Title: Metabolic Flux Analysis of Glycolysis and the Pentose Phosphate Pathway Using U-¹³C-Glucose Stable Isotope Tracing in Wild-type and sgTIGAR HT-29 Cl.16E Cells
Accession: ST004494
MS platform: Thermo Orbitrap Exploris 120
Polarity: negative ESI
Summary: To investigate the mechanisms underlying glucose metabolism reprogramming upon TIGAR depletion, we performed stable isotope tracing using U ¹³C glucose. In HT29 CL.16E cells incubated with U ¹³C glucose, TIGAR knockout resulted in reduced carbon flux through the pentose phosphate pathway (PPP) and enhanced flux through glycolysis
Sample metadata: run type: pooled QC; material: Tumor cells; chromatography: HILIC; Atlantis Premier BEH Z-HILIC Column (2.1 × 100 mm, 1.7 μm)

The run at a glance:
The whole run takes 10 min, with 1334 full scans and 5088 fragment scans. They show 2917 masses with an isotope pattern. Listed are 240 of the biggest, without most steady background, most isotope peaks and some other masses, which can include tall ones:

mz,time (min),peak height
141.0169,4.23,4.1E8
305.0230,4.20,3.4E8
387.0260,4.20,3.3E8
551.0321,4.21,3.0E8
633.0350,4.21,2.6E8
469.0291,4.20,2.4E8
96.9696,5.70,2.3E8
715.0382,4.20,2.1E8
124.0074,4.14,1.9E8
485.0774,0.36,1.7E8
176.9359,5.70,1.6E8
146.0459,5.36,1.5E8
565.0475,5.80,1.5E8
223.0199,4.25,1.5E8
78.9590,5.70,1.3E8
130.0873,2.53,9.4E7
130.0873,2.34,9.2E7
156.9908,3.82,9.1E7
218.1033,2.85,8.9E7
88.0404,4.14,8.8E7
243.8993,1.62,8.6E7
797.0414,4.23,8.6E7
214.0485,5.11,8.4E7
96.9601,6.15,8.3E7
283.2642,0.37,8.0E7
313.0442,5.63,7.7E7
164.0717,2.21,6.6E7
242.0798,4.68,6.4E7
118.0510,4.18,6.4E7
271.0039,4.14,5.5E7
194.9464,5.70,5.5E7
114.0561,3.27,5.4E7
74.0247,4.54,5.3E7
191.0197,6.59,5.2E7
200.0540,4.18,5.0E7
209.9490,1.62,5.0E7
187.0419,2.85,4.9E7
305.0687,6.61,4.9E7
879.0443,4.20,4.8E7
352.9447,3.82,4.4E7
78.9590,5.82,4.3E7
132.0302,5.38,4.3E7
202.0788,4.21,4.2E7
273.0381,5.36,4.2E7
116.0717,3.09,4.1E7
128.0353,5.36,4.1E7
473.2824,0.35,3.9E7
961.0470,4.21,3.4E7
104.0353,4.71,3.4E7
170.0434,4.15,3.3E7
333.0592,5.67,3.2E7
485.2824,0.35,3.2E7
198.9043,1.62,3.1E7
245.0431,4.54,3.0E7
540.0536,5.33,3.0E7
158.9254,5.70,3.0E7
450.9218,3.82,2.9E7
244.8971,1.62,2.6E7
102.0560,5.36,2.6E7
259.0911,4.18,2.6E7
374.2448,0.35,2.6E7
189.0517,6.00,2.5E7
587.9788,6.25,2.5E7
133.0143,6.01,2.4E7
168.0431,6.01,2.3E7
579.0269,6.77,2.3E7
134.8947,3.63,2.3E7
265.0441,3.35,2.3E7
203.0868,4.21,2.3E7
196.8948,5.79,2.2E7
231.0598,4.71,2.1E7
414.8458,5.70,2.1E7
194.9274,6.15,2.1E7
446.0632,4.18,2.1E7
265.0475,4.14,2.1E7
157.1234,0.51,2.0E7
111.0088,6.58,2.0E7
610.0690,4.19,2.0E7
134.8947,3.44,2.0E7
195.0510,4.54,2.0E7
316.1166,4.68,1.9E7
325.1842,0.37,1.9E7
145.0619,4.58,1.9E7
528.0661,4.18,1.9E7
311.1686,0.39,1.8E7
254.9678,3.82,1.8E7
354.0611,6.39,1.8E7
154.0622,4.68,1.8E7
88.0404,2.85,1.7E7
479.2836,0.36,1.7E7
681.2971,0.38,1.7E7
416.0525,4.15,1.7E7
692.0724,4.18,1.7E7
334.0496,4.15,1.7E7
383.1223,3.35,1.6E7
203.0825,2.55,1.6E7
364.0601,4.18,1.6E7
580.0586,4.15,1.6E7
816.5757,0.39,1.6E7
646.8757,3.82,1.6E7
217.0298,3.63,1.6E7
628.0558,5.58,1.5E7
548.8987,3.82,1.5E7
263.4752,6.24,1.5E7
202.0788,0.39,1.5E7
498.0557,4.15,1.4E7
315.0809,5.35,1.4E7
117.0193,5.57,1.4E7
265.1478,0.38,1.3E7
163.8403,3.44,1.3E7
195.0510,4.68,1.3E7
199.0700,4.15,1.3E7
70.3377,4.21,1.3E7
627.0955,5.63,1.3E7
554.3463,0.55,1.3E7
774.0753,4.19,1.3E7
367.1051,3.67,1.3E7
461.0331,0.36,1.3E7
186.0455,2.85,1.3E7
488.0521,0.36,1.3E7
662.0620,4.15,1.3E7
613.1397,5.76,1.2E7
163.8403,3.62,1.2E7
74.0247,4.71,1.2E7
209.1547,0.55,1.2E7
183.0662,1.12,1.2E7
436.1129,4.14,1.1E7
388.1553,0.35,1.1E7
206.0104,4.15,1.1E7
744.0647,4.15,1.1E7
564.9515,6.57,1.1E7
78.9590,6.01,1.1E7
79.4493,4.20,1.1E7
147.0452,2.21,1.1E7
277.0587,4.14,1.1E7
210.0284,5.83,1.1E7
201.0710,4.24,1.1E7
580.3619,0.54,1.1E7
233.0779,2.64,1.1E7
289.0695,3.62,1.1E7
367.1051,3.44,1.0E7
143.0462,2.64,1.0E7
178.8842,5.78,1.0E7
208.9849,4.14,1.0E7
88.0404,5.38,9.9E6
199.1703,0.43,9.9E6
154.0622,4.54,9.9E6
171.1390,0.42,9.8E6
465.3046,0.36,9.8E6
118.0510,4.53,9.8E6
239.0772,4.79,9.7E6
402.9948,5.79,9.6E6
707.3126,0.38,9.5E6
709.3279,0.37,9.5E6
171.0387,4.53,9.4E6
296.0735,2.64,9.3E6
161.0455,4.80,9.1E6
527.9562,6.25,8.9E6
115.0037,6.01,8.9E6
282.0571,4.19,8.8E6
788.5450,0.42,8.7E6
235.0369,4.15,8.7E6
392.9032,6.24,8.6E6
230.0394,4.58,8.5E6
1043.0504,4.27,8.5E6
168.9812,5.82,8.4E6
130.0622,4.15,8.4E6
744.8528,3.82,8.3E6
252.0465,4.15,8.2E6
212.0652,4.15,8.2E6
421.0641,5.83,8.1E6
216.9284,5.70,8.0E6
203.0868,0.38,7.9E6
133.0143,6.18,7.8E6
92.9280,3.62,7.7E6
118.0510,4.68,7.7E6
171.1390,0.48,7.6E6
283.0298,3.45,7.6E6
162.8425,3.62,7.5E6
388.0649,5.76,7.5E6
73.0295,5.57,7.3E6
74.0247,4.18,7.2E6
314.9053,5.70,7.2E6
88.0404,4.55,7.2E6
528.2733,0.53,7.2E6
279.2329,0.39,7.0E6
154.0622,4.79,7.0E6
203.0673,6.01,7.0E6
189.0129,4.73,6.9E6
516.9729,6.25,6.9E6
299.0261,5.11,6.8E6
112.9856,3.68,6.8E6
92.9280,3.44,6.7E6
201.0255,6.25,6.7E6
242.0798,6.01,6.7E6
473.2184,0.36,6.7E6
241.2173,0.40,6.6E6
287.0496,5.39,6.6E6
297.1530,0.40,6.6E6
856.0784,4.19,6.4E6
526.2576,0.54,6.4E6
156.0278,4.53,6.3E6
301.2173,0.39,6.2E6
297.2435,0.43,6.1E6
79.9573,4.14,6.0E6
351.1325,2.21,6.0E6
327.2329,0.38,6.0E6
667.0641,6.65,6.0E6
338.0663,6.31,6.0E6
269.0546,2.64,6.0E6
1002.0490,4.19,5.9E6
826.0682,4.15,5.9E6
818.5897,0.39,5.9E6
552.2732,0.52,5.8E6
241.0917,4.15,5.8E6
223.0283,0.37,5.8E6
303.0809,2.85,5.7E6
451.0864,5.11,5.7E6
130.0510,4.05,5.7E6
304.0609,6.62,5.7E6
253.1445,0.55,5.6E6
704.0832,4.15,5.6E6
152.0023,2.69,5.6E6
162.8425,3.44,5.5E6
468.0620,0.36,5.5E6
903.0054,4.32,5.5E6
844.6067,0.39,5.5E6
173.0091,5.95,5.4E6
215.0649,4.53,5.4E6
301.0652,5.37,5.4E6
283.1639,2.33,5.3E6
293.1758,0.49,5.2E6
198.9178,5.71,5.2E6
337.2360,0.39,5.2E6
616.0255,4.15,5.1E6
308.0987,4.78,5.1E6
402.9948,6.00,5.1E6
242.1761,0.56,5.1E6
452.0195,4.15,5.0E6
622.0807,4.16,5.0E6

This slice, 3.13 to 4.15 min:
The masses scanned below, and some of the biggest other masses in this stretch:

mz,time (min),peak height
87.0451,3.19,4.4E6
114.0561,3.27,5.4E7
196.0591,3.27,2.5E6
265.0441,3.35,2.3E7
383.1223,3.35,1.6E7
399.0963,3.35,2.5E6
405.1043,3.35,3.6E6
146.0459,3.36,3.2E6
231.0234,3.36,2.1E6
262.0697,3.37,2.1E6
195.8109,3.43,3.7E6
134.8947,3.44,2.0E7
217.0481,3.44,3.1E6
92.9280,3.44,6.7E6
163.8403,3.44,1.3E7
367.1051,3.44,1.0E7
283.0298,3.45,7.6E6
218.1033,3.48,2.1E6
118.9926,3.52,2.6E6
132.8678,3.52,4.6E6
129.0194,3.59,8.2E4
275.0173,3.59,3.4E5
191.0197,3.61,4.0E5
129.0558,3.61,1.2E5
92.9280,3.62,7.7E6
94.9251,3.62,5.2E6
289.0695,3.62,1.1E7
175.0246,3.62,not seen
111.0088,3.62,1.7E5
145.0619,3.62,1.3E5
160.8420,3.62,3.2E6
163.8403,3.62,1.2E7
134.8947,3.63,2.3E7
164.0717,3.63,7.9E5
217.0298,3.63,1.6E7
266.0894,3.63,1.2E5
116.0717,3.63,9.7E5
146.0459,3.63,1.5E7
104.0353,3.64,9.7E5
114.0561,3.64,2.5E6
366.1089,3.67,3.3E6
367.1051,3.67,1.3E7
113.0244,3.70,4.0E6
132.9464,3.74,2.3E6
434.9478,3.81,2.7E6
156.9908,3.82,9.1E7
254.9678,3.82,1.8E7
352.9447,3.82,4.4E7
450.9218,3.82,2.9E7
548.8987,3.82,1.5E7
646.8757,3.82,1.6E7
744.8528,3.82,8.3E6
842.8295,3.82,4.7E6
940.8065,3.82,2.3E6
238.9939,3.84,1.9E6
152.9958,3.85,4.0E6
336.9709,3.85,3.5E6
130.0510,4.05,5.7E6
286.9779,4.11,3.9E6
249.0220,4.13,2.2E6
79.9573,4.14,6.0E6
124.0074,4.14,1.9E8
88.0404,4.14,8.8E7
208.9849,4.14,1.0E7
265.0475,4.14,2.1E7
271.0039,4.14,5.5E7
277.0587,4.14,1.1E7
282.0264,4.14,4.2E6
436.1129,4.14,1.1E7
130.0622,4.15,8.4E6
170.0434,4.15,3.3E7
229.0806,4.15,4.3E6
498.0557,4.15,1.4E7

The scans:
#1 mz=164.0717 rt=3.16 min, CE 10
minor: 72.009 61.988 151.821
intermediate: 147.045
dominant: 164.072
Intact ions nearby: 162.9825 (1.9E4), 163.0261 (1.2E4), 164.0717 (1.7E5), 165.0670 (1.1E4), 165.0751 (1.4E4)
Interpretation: [M-H]- of C9H11NO2: Phenylalanine, NC(Cc1ccccc1)C(=O)O, or an isomer much like it.
Assigned peaks:
164.072 C9H10NO2- (precursor)
147.045 C9H7O2- (loss of NH3)
72.009 C2H2NO2- (loss of C7H8)
Possible structures for C9H11NO2 [M-H]- (probability):
Phenylalanine, NC(Cc1ccccc1)C(=O)O: 48%
none of these: 52%

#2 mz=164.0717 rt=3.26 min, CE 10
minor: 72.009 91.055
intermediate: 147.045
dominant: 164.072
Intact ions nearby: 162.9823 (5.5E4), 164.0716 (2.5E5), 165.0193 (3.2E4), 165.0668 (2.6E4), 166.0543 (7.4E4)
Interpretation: C9H11NO2, seen as [M-H]-; assigned to Phenylalanine, NC(Cc1ccccc1)C(=O)O. Likely class: Carboxylic acids and derivatives.
Assigned peaks:
164.072 C9H10NO2- (precursor)
147.045 C9H7O2- (loss of NH3)
91.055 C7H7- (loss of C2H3NO2)
72.009 C2H2NO2- (loss of C7H8)
Possible structures for C9H11NO2 [M-H]- (probability):
Phenylalanine, NC(Cc1ccccc1)C(=O)O: 97%
none of these: 3%

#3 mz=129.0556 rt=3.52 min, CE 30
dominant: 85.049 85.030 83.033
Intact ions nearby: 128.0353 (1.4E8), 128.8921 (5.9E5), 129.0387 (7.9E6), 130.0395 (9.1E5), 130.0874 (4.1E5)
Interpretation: Best ion formula, uncertain: C6H9O3-. The spectrum may be mixed.

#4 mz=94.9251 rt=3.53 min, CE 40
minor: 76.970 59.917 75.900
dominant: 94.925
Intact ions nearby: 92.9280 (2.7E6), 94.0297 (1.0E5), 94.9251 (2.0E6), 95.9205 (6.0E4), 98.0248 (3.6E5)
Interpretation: Reads as inorganic or metal-containing ion. This scan alone may not settle the call.

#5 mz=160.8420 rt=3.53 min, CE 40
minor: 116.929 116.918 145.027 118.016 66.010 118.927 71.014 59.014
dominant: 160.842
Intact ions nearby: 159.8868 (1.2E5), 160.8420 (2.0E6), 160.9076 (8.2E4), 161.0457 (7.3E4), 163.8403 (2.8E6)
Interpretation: Unassigned.

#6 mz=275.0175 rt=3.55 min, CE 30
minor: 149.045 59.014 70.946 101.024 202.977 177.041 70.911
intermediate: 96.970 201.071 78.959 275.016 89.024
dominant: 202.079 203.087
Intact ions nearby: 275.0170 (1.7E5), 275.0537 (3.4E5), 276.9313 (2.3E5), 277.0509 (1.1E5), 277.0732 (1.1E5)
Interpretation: Composition C6H12O10P-; not identified further. Much of the strong signal is not assigned to this ion. The spectrum may be mixed.

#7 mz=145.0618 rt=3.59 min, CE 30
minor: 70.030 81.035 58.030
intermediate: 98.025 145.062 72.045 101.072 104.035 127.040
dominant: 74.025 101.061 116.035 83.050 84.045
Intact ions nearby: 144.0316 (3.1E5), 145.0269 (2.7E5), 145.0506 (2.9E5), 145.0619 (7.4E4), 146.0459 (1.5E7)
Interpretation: Ion C5H9N2O3-, likely [M-H]- of C5H10N2O3; structure open.
Assigned peaks:
145.062 C5H9N2O3- (precursor)
116.035 C4H6NO3- (loss of CH3N)
104.035 C3H6NO3- (loss of C2H3N)
101.072 C4H9N2O- (loss of CO2)
98.025 C4H4NO2- (loss of CH5NO)
84.045 C4H6NO- (loss of CH3NO2)
74.025 C2H4NO2- (loss of C3H5NO)
72.045 C3H6NO- (loss of C2H3NO2)
70.030 C3H4NO- (loss of C2H5NO2)
58.030 C2H4NO- (loss of C3H5NO2)
Possible structures for C5H10N2O3 [M-H]- (probability):
beta-Ala-Gly, NCCC(=O)NCC(=O)O: 8%
2-acetamido-3-aminopropanoic acid, CC(=O)NC(CN)C(=O)O: 5%
none of these: 87%

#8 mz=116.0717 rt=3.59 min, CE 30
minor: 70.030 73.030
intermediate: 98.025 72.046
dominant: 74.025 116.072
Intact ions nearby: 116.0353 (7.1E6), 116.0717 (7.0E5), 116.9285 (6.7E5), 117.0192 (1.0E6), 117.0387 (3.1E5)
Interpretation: Ion C5H10NO2-, likely [M-H]- of C5H11NO2; structure open.
Assigned peaks:
116.072 C5H10NO2- (precursor)
74.025 C2H4NO2- (loss of C3H6)
72.046 C3H6NO- (loss of C2H4O)

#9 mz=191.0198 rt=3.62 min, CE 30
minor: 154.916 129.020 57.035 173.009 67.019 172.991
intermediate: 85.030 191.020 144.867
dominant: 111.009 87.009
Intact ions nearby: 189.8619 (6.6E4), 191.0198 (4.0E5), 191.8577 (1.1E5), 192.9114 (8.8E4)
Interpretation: C6H8O7, seen as [M-H]-. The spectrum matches Citric acid, C(=O)(O)C(O)(CC(=O)O)CC(=O)O (MSI level 2). Regioisomers cannot be ruled out by MS2.
Assigned peaks:
191.020 C6H7O7- (precursor)
173.009 C6H5O6- (loss of H2O)
129.020 C5H5O4- (loss of CH2O3)
111.009 C5H3O3- (loss of CH4O4)
87.009 C3H3O3-
85.030 C4H5O2-
57.035 C3H5O-

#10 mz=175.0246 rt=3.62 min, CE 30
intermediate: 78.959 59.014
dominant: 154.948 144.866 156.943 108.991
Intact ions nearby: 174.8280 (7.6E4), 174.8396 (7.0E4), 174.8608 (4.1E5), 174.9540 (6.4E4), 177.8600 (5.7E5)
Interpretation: Best ion formula, uncertain: C6H7O6-. Another ion of the same compound would help confirm this.

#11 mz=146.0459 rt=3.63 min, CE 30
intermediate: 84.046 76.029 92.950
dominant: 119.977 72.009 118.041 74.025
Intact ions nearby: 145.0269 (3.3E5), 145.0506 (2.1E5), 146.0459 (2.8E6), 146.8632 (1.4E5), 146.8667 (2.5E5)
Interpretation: Composition C5H8NO4-; not identified further. Much of the strong signal is not assigned to this ion.

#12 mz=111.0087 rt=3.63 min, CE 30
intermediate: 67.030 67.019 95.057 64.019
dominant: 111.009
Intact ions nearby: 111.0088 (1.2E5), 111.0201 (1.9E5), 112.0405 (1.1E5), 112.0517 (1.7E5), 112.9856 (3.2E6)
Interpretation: Ion C5H3O3-, likely [M-H]- of C5H4O3; structure open. The spectrum may be mixed.

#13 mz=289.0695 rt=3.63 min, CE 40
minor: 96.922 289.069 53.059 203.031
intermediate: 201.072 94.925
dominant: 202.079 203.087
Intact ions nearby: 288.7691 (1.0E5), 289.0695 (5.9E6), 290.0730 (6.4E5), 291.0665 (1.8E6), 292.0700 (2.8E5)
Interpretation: Composition C9H18ClO8-; not identified further. Another ion of the same compound would help confirm this. Much of the strong signal is not assigned to this ion.

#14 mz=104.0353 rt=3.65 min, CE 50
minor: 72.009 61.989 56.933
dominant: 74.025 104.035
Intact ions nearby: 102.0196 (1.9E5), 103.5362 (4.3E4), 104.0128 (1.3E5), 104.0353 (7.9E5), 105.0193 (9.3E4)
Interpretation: Ion C3H6NO3-, likely [M-H]- of C3H7NO3; structure open.
Assigned peaks:
104.035 C3H6NO3- (precursor)
74.025 C2H4NO2- (loss of CH2O)
72.009 C2H2NO2- (loss of CH4O)
Possible structures for C3H7NO3 [M-H]- (probability):
SERINE, NC(CO)C(=O)O: 11%
none of these: 89%

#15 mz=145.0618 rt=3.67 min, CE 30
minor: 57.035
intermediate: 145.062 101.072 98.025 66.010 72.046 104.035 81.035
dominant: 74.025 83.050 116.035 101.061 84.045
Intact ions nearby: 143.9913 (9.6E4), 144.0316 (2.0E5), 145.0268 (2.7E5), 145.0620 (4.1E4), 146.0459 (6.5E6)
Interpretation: Ion C5H9N2O3-, likely [M-H]- of C5H10N2O3; structure open. Likely class: Carboxylic acids and derivatives.
Assigned peaks:
145.062 C5H9N2O3- (precursor)
116.035 C4H6NO3- (loss of CH3N)
104.035 C3H6NO3- (loss of C2H3N)
101.072 C4H9N2O- (loss of CO2)
98.025 C4H4NO2- (loss of CH5NO)
84.045 C4H6NO- (loss of CH3NO2)
74.025 C2H4NO2- (loss of C3H5NO)
72.046 C3H6NO- (loss of C2H3NO2)
57.035 C3H5O- (loss of C2H4N2O2)
Possible structures for C5H10N2O3 [M-H]- (probability):
beta-Ala-Gly, NCCC(=O)NCC(=O)O: 8%
2-acetamido-3-aminopropanoic acid, CC(=O)NC(CN)C(=O)O: 5%
none of these: 87%

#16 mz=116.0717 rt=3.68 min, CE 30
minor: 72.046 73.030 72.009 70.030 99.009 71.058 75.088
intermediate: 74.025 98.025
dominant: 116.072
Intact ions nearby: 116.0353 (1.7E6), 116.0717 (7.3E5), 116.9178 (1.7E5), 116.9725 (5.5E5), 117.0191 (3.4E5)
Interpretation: Ion C5H10NO2-, likely [M-H]- of C5H11NO2; structure open.
Assigned peaks:
116.072 C5H10NO2- (precursor)
74.025 C2H4NO2- (loss of C3H6)
73.030 C3H5O2- (loss of C2H5N)
72.046 C3H6NO- (loss of C2H4O)
72.009 C2H2NO2- (loss of C3H8)
Possible structures for C5H11NO2 [M-H]- (probability):
VALINE, CC(C)C(N)C(=O)O: 17%
none of these: 83%

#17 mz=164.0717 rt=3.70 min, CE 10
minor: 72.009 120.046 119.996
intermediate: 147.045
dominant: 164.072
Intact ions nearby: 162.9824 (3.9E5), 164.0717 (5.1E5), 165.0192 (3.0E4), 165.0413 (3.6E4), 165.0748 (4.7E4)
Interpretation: [M-H]- of C9H11NO2: Phenylalanine, NC(Cc1ccccc1)C(=O)O, or an isomer much like it.
Assigned peaks:
164.072 C9H10NO2- (precursor)
147.045 C9H7O2- (loss of NH3)
120.046 C7H6NO- (loss of C2H4O)
72.009 C2H2NO2- (loss of C7H8)
Possible structures for C9H11NO2 [M-H]- (probability):
Phenylalanine, NC(Cc1ccccc1)C(=O)O: 48%
none of these: 52%

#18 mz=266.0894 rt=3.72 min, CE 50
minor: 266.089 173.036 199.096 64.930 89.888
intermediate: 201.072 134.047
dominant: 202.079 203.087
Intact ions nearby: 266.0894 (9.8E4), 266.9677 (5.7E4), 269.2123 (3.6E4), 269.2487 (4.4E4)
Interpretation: Best ion formula, uncertain: C10H12N5O4-. Much of the strong signal is not assigned to this ion.

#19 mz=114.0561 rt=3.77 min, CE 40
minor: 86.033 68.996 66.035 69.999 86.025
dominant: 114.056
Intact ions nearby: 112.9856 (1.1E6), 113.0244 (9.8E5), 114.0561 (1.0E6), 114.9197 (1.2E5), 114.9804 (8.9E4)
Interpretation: Best ion formula, uncertain: C5H8NO2-.

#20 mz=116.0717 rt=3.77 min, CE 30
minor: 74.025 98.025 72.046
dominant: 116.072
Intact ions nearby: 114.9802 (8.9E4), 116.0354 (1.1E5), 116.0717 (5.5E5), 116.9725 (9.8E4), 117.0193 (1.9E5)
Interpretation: Ion C5H10NO2-, likely [M-H]- of C5H11NO2; structure open.
Assigned peaks:
116.072 C5H10NO2- (precursor)
74.025 C2H4NO2- (loss of C3H6)
72.046 C3H6NO- (loss of C2H4O)

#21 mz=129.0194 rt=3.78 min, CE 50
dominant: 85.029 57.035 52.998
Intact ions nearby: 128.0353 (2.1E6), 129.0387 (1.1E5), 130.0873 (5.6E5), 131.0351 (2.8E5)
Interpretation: Ion C5H5O4-, likely [M-H]- of C5H6O4; structure open.
Assigned peaks:
85.029 C4H5O2- (loss of CO2)
57.035 C3H5O- (loss of C2O3)

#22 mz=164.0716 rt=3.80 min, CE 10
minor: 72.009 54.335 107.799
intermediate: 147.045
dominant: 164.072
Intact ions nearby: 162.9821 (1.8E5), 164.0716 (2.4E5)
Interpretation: C9H11NO2, seen as [M-H]-; assigned to Phenylalanine, NC(Cc1ccccc1)C(=O)O.
Assigned peaks:
164.072 C9H10NO2- (precursor)
147.045 C9H7O2- (loss of NH3)
72.009 C2H2NO2- (loss of C7H8)
Possible structures for C9H11NO2 [M-H]- (probability):
Phenylalanine, NC(Cc1ccccc1)C(=O)O: 97%
none of these: 3%

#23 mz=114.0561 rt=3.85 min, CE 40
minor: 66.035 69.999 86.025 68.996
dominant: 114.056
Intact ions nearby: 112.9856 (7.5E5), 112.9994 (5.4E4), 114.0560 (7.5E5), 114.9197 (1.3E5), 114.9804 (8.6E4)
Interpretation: Composition C5H8NO2-; not identified further.
Assigned peaks:
114.056 C5H8NO2- (precursor)
86.025 C3H4NO2- (loss of C2H4)
66.035 C4H4N- (loss of CH4O2)

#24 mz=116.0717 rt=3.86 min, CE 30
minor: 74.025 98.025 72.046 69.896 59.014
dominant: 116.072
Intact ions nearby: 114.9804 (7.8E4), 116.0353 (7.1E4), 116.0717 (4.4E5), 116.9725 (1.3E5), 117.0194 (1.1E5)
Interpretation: Ion C5H10NO2-, likely [M-H]- of C5H11NO2; structure open.
Assigned peaks:
116.072 C5H10NO2- (precursor)
74.025 C2H4NO2- (loss of C3H6)
72.046 C3H6NO- (loss of C2H4O)
59.014 C2H3O2- (loss of C3H7N)

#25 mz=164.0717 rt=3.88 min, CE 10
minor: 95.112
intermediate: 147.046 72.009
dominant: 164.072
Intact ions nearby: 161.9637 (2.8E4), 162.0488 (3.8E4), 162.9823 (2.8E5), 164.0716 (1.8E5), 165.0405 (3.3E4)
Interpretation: Ion C9H10NO2-, likely [M-H]- of C9H11NO2; structure open.
Assigned peaks:
164.072 C9H10NO2- (precursor)
147.046 C9H7O2- (loss of NH3)
72.009 C2H2NO2- (loss of C7H8)
Possible structures for C9H11NO2 [M-H]- (probability):
Phenylalanine, NC(Cc1ccccc1)C(=O)O: 31%
none of these: 69%

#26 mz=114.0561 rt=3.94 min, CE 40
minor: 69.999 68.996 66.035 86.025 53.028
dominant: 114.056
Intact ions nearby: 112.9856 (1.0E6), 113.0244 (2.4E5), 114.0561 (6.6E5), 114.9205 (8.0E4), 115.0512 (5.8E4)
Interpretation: Composition C5H8NO2-; not identified further.

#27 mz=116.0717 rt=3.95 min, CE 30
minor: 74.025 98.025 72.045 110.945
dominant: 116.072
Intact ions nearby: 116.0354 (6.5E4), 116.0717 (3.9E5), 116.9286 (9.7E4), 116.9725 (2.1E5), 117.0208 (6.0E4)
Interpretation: Ion C5H10NO2-, likely [M-H]- of C5H11NO2; structure open.
Assigned peaks:
116.072 C5H10NO2- (precursor)
74.025 C2H4NO2- (loss of C3H6)
72.045 C3H6NO- (loss of C2H4O)

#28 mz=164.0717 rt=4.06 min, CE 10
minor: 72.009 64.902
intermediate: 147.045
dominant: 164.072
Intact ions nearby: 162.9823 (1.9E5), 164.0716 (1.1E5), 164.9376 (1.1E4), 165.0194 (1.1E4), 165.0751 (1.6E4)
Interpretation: Ion C9H10NO2-, likely [M-H]- of C9H11NO2; structure open.
Assigned peaks:
164.072 C9H10NO2- (precursor)
147.045 C9H7O2- (loss of NH3)
72.009 C2H2NO2- (loss of C7H8)
Possible structures for C9H11NO2 [M-H]- (probability):
Phenylalanine, NC(Cc1ccccc1)C(=O)O: 14%
none of these: 86%

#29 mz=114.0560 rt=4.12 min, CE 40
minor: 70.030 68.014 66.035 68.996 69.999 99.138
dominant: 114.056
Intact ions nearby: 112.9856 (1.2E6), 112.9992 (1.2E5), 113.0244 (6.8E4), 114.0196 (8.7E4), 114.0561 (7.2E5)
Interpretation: Composition C5H8NO2-; not identified further.
Assigned peaks:
114.056 C5H8NO2- (precursor)
70.030 C3H4NO- (loss of C2H4O)
68.014 C3H2NO- (loss of C2H6O)
66.035 C4H4N- (loss of CH4O2)

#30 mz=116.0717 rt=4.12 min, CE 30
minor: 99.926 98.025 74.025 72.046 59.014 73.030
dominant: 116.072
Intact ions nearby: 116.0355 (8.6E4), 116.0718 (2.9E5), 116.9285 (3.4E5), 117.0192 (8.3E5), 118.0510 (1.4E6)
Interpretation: Ion C5H10NO2-, likely [M-H]- of C5H11NO2; structure open.
Assigned peaks:
116.072 C5H10NO2- (precursor)
74.025 C2H4NO2- (loss of C3H6)
73.030 C3H5O2- (loss of C2H5N)
72.046 C3H6NO- (loss of C2H4O)
59.014 C2H3O2- (loss of C3H7N)
Possible structures for C5H11NO2 [M-H]- (probability):
VALINE, CC(C)C(N)C(=O)O: 10%
none of these: 90%

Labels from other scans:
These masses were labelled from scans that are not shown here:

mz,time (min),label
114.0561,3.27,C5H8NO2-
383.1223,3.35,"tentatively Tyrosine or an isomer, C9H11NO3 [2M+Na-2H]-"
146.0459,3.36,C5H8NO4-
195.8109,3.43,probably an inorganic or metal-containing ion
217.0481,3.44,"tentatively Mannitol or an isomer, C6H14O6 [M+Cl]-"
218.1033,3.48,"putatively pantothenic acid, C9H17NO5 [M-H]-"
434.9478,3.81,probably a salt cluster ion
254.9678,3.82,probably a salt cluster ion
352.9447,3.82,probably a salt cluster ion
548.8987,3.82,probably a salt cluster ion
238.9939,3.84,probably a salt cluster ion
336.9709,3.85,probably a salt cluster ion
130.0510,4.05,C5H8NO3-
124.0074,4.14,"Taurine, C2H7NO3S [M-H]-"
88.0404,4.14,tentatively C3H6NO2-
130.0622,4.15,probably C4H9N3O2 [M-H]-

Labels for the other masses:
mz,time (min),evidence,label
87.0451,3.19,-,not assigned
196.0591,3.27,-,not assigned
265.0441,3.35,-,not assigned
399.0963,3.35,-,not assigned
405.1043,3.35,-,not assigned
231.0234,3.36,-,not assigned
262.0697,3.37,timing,probably [M-H+CH3COONa]- of the molecule that gives 383.1223 (tentatively Tyrosine or an isomer)
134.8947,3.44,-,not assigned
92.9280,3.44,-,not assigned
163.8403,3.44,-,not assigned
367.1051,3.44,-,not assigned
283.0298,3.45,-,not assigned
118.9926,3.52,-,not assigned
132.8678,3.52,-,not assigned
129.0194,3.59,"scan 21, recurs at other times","probably C5H6O4 [M-H]- (perhaps background, or a peak's tail)"
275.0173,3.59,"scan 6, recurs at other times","probably C6H12O10P- (the spectrum may be mixed) (perhaps background, or a peak's tail)"
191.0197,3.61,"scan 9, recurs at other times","putatively Citric acid, C6H8O7 [M-H]- (perhaps background, or a peak's tail)"
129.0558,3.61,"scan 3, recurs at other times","tentatively C6H9O3- (the spectrum may be mixed) (perhaps background, or a peak's tail)"
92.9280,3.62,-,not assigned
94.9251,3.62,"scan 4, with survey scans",probably an isotope peak of 92.9280
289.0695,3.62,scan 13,probably C9H18ClO8- (the spectrum may be mixed)
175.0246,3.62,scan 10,"tentatively C6H7O6- (not in the survey scan, so doubtful)"
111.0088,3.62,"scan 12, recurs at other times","probably C5H4O3 [M-H]- (the spectrum may be mixed) (perhaps background, or a peak's tail)"
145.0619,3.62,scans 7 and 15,probably C5H10N2O3 [M-H]-
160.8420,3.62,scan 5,not assigned
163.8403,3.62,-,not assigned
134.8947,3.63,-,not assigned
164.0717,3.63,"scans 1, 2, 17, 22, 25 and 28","Phenylalanine or an isomer, C9H11NO2 [M-H]-"
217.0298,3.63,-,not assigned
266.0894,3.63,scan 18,tentatively C10H12N5O4- (the spectrum may be mixed)
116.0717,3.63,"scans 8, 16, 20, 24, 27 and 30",probably C5H11NO2 [M-H]-
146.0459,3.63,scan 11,probably C5H8NO4- (the spectrum may be mixed)
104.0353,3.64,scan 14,probably C3H7NO3 [M-H]-
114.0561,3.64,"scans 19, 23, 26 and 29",tentatively C5H8NO2-
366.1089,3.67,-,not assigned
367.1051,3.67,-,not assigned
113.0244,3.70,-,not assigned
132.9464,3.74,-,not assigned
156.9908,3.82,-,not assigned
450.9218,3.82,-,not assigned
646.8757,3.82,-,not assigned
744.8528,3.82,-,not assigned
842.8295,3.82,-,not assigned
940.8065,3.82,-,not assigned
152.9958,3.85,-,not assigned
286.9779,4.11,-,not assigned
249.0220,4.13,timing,probably [2M-H]- of the molecule that gives 124.0074 (Taurine)
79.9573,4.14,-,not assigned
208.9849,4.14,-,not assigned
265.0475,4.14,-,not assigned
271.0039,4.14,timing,probably [2M+Na-2H]- of the molecule that gives 124.0074 (Taurine)
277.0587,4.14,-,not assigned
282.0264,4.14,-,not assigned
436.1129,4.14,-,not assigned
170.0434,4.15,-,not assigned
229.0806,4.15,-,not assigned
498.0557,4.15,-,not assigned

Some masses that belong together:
- At 3.35 min, 2 masses probably come from one molecule, tentatively Tyrosine or an isomer (C9H11NO3): 383.1223 [2M+Na-2H]- and 262.0697 [M-H+CH3COONa]-.
- At 4.14 min, 3 masses probably come from one molecule, Taurine (C2H7NO3S): 124.0074 [M-H]-, 249.0220 [2M-H]- and 271.0039 [2M+Na-2H]-.